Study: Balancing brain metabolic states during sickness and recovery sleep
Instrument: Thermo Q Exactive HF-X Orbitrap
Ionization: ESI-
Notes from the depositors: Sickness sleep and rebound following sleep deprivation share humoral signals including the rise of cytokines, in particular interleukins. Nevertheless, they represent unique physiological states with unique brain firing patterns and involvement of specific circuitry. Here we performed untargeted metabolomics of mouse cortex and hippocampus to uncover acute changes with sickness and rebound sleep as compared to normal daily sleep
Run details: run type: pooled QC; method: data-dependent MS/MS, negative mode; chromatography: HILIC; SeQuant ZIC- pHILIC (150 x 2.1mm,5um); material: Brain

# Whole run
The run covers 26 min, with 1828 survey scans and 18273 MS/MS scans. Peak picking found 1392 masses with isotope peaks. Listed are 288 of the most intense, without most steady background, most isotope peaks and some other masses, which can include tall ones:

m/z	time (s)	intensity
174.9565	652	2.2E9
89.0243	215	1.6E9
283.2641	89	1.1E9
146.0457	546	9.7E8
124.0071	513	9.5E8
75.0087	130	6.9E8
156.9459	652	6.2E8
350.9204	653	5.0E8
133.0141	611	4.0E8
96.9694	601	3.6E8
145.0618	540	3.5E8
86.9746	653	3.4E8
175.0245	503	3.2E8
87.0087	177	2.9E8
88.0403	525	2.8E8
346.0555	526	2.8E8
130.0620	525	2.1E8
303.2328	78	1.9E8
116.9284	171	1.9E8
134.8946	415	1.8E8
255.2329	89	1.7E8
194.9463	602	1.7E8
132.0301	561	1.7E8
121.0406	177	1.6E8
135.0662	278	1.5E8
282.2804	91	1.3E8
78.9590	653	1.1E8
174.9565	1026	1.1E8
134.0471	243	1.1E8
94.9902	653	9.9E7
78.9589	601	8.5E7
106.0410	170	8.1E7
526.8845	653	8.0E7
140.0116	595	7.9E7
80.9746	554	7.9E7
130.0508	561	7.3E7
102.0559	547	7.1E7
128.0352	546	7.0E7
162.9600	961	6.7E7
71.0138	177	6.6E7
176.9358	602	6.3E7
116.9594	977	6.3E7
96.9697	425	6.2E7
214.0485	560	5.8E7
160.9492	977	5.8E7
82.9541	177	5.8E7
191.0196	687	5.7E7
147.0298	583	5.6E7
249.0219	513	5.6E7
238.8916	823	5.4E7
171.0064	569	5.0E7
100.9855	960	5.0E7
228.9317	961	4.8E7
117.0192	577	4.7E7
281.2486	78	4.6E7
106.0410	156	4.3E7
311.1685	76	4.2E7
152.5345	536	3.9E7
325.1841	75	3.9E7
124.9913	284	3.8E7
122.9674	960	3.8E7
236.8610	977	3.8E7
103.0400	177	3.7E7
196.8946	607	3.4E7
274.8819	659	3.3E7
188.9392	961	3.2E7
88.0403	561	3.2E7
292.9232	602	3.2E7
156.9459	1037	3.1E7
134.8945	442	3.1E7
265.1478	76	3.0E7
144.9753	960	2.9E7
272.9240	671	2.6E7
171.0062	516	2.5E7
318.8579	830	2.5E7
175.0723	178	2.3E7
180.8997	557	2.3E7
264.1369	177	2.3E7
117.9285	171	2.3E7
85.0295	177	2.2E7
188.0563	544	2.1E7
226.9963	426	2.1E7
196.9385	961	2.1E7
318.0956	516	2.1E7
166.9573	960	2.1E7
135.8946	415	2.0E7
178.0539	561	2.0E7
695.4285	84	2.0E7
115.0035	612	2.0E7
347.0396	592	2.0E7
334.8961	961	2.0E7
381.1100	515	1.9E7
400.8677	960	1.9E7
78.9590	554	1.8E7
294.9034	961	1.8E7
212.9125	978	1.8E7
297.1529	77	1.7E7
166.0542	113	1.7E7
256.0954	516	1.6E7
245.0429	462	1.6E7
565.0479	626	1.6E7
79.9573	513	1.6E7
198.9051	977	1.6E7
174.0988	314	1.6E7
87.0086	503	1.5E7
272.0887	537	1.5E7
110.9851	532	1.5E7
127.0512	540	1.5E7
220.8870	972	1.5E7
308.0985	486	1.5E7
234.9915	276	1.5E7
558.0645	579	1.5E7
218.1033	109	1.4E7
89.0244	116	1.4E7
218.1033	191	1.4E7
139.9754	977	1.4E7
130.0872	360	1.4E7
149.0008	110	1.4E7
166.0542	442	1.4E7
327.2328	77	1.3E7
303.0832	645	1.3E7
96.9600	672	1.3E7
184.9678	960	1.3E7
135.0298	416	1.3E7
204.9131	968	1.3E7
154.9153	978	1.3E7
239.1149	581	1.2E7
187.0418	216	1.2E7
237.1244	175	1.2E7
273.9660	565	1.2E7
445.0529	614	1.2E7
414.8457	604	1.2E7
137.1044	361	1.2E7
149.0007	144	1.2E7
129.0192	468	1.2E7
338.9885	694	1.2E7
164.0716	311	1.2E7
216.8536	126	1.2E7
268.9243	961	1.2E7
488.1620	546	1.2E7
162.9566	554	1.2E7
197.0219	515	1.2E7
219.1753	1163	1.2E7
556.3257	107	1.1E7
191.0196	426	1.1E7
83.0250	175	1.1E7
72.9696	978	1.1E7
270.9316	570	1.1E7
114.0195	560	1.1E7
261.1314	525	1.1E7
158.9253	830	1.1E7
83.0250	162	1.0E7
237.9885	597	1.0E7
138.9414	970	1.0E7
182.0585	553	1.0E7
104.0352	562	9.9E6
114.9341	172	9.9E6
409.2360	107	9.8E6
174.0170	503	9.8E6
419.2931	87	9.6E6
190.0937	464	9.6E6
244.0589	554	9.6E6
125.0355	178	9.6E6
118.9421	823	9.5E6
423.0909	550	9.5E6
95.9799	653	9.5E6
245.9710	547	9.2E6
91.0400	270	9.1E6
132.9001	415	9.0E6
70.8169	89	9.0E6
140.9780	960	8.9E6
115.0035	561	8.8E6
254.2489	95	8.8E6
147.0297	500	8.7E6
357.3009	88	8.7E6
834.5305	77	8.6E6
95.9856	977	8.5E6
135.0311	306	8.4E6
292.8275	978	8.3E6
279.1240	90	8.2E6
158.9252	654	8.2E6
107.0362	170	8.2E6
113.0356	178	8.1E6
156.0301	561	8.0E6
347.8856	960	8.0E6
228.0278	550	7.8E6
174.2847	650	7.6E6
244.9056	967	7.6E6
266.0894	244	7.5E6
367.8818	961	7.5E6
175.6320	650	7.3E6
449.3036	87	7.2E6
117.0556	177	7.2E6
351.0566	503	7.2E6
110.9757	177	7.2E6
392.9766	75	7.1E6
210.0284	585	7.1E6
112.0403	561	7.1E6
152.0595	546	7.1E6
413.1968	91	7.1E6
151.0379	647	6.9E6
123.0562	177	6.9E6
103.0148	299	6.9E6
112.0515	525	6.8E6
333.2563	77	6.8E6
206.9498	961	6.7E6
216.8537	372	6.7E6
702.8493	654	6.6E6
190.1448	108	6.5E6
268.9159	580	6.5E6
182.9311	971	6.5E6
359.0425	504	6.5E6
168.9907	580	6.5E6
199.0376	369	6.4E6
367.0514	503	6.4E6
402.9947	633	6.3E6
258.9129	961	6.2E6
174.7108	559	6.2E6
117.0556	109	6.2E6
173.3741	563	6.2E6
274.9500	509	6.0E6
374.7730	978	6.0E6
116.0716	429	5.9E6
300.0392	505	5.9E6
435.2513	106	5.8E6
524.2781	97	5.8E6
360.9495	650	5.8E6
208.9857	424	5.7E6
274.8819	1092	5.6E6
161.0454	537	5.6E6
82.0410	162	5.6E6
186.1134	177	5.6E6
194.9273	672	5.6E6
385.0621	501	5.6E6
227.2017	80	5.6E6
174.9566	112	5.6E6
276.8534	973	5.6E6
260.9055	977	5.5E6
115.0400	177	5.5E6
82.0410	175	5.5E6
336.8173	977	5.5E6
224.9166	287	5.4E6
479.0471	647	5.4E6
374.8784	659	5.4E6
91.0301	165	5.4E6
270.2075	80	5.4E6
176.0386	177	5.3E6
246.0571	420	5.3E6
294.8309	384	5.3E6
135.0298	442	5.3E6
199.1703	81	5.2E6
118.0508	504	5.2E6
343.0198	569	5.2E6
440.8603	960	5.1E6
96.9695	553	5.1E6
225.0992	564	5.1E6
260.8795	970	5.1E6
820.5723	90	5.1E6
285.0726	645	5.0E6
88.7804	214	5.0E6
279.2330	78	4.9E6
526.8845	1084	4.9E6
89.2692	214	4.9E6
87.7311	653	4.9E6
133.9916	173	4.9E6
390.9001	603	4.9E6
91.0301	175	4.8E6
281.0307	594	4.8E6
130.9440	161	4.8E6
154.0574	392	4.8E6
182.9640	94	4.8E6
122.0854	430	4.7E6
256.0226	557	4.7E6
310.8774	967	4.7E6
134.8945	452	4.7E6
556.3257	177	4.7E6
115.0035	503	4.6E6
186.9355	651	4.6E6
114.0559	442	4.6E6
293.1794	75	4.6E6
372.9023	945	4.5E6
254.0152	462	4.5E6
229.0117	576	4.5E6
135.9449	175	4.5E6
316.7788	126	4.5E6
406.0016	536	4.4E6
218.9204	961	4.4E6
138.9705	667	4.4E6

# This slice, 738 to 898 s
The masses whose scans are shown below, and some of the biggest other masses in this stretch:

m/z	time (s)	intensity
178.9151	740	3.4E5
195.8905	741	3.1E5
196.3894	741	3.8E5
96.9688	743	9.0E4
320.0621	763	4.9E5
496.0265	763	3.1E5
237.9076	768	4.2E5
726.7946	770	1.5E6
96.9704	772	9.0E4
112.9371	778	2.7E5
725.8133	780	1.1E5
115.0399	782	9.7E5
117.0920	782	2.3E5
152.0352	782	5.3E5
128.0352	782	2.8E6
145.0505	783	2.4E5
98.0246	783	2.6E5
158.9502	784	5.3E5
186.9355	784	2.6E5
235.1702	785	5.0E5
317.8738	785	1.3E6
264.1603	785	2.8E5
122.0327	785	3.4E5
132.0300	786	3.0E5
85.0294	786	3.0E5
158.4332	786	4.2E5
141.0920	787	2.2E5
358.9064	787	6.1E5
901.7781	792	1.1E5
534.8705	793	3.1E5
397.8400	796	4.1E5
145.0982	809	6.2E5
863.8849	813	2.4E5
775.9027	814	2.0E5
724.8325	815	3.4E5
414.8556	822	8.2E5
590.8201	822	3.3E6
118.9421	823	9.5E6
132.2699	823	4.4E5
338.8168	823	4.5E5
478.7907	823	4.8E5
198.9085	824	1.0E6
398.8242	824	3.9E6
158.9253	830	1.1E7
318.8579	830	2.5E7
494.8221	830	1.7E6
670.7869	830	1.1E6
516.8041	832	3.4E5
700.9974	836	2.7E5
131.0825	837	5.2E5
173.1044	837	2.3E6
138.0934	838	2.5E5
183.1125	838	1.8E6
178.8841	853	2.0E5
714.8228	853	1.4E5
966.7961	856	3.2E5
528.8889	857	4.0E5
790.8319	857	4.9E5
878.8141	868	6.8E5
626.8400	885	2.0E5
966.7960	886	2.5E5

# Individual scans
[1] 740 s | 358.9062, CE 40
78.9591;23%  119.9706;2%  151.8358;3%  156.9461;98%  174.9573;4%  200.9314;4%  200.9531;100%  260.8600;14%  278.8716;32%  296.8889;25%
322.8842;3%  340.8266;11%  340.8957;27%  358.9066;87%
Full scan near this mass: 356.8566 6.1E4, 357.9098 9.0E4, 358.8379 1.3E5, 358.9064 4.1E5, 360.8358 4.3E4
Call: Reads as inorganic or metal-containing ion. (p = 0.80)

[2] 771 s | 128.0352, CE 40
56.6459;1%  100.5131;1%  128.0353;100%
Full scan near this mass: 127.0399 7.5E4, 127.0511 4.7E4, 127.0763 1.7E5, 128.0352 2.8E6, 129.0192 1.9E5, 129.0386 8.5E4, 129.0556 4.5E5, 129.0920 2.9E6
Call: Composition C5H6NO3-; not identified further. A better scan would help confirm this.

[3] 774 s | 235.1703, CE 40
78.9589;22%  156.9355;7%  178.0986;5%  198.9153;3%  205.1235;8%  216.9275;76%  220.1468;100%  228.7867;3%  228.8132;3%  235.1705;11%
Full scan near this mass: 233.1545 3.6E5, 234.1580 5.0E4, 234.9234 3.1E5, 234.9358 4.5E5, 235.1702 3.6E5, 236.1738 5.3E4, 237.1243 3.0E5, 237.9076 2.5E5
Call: Likely formula C15H24O2 ([M-H]-, ion C15H23O2-). (p = 1.00).
Fragment ions:
- 205.1235 C13H17O2- (C2H6 lost)
- 220.1468 C14H20O2-•
- 235.1705 C15H23O2- precursor
Ranked candidates for C15H24O2 [M-H]-:
- 0.41 2,6-di-tert-butyl-4-methoxyphenol, COc1cc(C(C)(C)C)c(O)c(C(C)(C)C)c1
- 0.17 2,5-Di-tert-butyl-4-methoxyphenol, COc1cc(C(C)(C)C)c(O)cc1C(C)(C)C
- 0.42 none of these

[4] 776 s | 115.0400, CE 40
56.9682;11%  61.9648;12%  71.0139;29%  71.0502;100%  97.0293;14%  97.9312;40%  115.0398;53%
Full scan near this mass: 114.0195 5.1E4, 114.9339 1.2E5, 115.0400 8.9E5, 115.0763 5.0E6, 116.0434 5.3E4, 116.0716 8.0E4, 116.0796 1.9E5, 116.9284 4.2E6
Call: Likely formula C5H8O3 ([M-H]-, ion C5H7O3-). (p = 0.94).
Fragment ions:
- 71.0139 C3H3O2- (C2H4O lost)
- 71.0502 C4H7O- (CO2 lost)
- 97.0293 C5H5O2- (H2O lost)
- 115.0398 C5H7O3- precursor
Ranked candidates for C5H8O3 [M-H]-:
- 0.18 3-hydroxycyclobutane-1-carboxylic acid, O=C(O)C1CC(O)C1
- 0.15 4-hydroxypent-2-enoic acid, CC(O)C=CC(=O)O
- 0.06 2-hydroxycyclobutane-1-carboxylic acid, O=C(O)C1CCC1O
- 0.04 5-oxopentanoate, O=CCCCC(=O)O
- 0.03 4-methyloxetane-2-carboxylic acid, CC1CC(C(=O)O)O1
- 0.54 none of these

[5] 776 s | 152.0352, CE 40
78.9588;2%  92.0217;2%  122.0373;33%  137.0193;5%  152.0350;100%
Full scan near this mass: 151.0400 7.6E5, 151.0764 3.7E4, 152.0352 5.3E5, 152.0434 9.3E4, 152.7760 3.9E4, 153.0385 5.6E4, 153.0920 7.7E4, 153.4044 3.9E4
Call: Likely formula C7H7NO3 ([M-H]-, ion C7H6NO3-).

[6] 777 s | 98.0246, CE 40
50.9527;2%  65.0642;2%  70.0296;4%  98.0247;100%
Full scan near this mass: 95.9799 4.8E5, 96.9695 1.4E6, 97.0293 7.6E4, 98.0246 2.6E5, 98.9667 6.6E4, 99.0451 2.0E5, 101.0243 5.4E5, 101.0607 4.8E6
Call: Likely formula C4H5NO2 ([M-H]-, ion C4H4NO2-). (p = 0.90).
Fragment ions:
- 70.0296 C3H4NO- (CO lost)
- 98.0247 C4H4NO2- precursor
Ranked candidates for C4H5NO2 [M-H]-:
- 0.35 Succinimide, O=C1CCC(=O)N1
- 0.65 none of these

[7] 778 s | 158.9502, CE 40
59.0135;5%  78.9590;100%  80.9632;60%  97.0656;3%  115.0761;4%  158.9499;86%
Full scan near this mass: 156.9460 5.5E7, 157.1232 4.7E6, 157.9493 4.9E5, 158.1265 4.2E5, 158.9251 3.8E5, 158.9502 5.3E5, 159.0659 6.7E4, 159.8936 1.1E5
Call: Reads as inorganic or metal-containing ion. (p = 0.80) The spectrum may be mixed.

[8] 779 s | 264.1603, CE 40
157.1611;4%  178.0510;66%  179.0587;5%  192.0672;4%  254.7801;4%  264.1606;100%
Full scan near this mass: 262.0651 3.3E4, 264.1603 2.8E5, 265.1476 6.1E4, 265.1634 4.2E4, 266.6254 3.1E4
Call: Likely formula C15H23NO3 ([M-H]-, ion C15H22NO3-). (p = 0.99).
Fragment ions:
- 178.0510 C9H8NO3- (C6H14 lost)
- 192.0672 C10H10NO3- (C5H12 lost)
- 264.1606 C15H22NO3- precursor

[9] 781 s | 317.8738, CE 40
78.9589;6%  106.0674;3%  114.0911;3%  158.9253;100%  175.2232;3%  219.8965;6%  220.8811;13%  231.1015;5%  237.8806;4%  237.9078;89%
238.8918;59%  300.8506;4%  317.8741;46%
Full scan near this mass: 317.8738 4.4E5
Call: Reads as inorganic or metal-containing ion. (p = 0.80)

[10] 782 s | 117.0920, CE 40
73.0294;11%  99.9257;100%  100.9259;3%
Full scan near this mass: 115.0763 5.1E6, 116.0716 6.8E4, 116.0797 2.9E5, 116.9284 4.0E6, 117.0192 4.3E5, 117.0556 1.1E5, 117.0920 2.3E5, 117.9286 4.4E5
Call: Best ion formula, uncertain: C6H13O2-. The spectrum may be mixed.

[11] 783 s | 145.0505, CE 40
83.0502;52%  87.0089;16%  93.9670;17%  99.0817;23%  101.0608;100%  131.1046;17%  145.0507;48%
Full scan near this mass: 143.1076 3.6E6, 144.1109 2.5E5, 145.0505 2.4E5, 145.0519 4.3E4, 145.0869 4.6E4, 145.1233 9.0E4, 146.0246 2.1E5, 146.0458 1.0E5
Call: Composition C6H9O4-; not identified further. (p = 1.00).
Fragment ions:
- 83.0502 C5H7O- (CH2O3 lost)
- 87.0089 C3H3O3- (C3H6O lost)
- 101.0608 C5H9O2- (CO2 lost)
- 145.0507 C6H9O4- precursor

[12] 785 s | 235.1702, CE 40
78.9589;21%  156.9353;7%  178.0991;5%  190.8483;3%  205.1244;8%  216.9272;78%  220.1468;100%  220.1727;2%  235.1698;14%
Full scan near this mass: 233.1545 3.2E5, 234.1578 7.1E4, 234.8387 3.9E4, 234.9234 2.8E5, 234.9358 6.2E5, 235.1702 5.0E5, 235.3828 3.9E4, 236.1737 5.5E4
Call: Likely formula C15H24O2 ([M-H]-, ion C15H23O2-). (p = 1.00).
Fragment ions:
- 220.1468 C14H20O2-•
- 235.1698 C15H23O2- precursor
Ranked candidates for C15H24O2 [M-H]-:
- 0.41 2,6-di-tert-butyl-4-methoxyphenol, COc1cc(C(C)(C)C)c(O)c(C(C)(C)C)c1
- 0.17 2,5-Di-tert-butyl-4-methoxyphenol, COc1cc(C(C)(C)C)c(O)cc1C(C)(C)C
- 0.42 none of these

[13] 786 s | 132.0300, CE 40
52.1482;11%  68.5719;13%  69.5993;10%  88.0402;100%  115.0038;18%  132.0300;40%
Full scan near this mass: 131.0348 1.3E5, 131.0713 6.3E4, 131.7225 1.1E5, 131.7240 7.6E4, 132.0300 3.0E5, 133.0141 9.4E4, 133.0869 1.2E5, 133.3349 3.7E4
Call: Composition C4H6NO4-; not identified further. (p = 1.00). Likely class: Carboxylic acids and derivatives.
Fragment ions:
- 88.0402 C3H6NO2- (CO2 lost)
- 115.0038 C4H3O4- (NH3 lost)
- 132.0300 C4H6NO4- precursor

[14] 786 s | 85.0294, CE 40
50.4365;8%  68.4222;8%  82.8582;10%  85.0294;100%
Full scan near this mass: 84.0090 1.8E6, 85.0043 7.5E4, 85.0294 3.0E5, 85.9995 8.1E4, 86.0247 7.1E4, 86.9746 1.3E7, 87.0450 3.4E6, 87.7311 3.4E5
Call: Composition C4H5O2-; not identified further. A better scan would help confirm this.

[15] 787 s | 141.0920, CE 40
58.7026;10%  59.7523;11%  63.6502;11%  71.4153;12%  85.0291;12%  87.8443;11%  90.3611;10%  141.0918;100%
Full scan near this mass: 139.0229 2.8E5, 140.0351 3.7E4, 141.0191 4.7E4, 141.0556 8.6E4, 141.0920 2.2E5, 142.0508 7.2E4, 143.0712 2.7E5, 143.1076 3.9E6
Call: Composition C8H13O2-; not identified further. Possibly formed in the source.

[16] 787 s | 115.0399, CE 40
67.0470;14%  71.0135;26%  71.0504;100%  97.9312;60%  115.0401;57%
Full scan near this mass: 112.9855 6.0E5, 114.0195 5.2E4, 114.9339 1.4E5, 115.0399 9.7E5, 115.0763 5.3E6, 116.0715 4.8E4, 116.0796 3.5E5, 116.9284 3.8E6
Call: Likely formula C5H8O3 ([M-H]-, ion C5H7O3-). (p = 0.98).
Fragment ions:
- 71.0135 C3H3O2- (C2H4O lost)
- 71.0504 C4H7O- (CO2 lost)
- 115.0401 C5H7O3- precursor
Ranked candidates for C5H8O3 [M-H]-:
- 0.21 Levulinic acid, CC(=O)CCC(=O)O
- 0.06 3-Oxopentanoic acid, CCC(=O)CC(=O)O
- 0.05 5-oxopentanoate, O=CCCCC(=O)O
- 0.68 none of these

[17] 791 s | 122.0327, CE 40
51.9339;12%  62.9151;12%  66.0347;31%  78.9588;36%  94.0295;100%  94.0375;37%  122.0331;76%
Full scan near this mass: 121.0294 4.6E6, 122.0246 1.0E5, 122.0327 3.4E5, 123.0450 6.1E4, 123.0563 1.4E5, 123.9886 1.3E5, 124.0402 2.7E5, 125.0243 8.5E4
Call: Precursor loses CO to 94.0375. Formula: undetermined. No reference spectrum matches.

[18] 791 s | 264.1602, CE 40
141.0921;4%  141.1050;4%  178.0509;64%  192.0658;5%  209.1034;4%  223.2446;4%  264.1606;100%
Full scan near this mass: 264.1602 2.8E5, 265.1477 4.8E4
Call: Best ion formula, uncertain: C15H22NO3-. (p = 0.82).
Fragment ions:
- 141.0921 C8H13O2-
- 178.0509 C9H8NO3- (C6H14 lost)
- 192.0658 C10H10NO3- (C5H12 lost)
- 264.1606 C15H22NO3- precursor

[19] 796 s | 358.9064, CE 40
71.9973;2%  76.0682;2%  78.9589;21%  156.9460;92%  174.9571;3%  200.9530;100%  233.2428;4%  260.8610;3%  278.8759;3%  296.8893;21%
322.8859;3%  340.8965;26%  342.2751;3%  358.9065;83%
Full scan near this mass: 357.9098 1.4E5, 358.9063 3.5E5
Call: Reads as inorganic or metal-containing ion. (p = 0.80)

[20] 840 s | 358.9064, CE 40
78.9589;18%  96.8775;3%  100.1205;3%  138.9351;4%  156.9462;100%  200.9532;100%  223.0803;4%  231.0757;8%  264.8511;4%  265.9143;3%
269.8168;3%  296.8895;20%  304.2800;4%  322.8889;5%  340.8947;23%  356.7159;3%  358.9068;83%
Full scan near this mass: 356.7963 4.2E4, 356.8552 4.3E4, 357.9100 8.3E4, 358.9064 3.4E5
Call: Reads as inorganic or metal-containing ion. (p = 0.80)

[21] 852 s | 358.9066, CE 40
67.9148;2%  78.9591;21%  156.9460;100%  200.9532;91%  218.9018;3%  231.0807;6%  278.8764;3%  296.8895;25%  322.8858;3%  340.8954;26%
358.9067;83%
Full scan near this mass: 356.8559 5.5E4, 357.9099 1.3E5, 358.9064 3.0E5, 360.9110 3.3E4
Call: Reads as inorganic or metal-containing ion. (p = 0.80)

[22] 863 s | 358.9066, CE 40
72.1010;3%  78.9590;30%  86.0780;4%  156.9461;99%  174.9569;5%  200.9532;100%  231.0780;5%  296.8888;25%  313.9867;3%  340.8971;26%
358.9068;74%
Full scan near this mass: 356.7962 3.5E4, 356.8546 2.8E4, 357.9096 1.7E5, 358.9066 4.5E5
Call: Reads as inorganic or metal-containing ion. (p = 0.80)

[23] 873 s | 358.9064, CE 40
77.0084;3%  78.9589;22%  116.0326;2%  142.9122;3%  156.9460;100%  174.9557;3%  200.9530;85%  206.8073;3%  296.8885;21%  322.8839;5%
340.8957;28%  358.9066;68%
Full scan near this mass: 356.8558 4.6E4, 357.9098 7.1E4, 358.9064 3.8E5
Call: Reads as inorganic or metal-containing ion. (p = 0.80)

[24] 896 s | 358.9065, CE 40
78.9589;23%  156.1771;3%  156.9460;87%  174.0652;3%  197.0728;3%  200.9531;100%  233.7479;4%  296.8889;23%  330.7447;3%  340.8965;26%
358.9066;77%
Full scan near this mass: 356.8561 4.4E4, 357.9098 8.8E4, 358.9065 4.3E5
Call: Reads as inorganic or metal-containing ion. (p = 0.80)

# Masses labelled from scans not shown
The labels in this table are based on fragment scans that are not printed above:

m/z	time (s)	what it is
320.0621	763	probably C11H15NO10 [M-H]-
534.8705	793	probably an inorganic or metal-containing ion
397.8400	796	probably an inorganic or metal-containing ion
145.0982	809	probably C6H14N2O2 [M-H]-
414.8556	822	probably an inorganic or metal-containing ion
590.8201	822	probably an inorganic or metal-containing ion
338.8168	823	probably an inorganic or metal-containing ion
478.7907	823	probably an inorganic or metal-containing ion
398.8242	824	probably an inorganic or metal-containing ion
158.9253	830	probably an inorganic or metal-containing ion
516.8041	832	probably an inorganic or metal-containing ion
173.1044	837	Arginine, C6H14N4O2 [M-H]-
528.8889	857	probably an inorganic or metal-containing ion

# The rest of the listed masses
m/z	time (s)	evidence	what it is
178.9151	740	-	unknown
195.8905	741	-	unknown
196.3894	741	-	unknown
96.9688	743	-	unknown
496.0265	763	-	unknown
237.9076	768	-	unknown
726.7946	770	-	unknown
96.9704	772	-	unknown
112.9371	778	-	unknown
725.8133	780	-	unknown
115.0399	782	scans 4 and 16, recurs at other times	probably C5H8O3 [M-H]- (perhaps background, or a peak's tail)
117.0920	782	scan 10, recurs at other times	tentatively C6H13O2- (the spectrum may be mixed) (perhaps background, or a peak's tail)
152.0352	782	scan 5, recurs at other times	probably C7H7NO3 [M-H]- (perhaps background, or a peak's tail)
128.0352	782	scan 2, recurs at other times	probably C5H6NO3- (perhaps background, or a peak's tail)
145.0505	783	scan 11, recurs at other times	C6H9O4- (perhaps background, or a peak's tail)
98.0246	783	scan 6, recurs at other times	probably C4H5NO2 [M-H]- (perhaps background, or a peak's tail)
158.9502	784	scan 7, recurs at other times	probably an inorganic or metal-containing ion (perhaps background, or a peak's tail)
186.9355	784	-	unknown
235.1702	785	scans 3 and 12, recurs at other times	probably C15H24O2 [M-H]- (perhaps background, or a peak's tail)
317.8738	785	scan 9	probably an inorganic or metal-containing ion
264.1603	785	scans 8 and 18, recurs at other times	probably C15H23NO3 [M-H]- (perhaps background, or a peak's tail)
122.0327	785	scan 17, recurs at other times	unknown (perhaps background, or a peak's tail)
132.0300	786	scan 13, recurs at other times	C4H6NO4- (perhaps background, or a peak's tail)
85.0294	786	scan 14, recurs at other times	probably C4H5O2- (perhaps background, or a peak's tail)
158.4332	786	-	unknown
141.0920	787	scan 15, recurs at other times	probably C8H13O2- (perhaps background, or a peak's tail)
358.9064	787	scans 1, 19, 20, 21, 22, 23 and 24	probably an inorganic or metal-containing ion
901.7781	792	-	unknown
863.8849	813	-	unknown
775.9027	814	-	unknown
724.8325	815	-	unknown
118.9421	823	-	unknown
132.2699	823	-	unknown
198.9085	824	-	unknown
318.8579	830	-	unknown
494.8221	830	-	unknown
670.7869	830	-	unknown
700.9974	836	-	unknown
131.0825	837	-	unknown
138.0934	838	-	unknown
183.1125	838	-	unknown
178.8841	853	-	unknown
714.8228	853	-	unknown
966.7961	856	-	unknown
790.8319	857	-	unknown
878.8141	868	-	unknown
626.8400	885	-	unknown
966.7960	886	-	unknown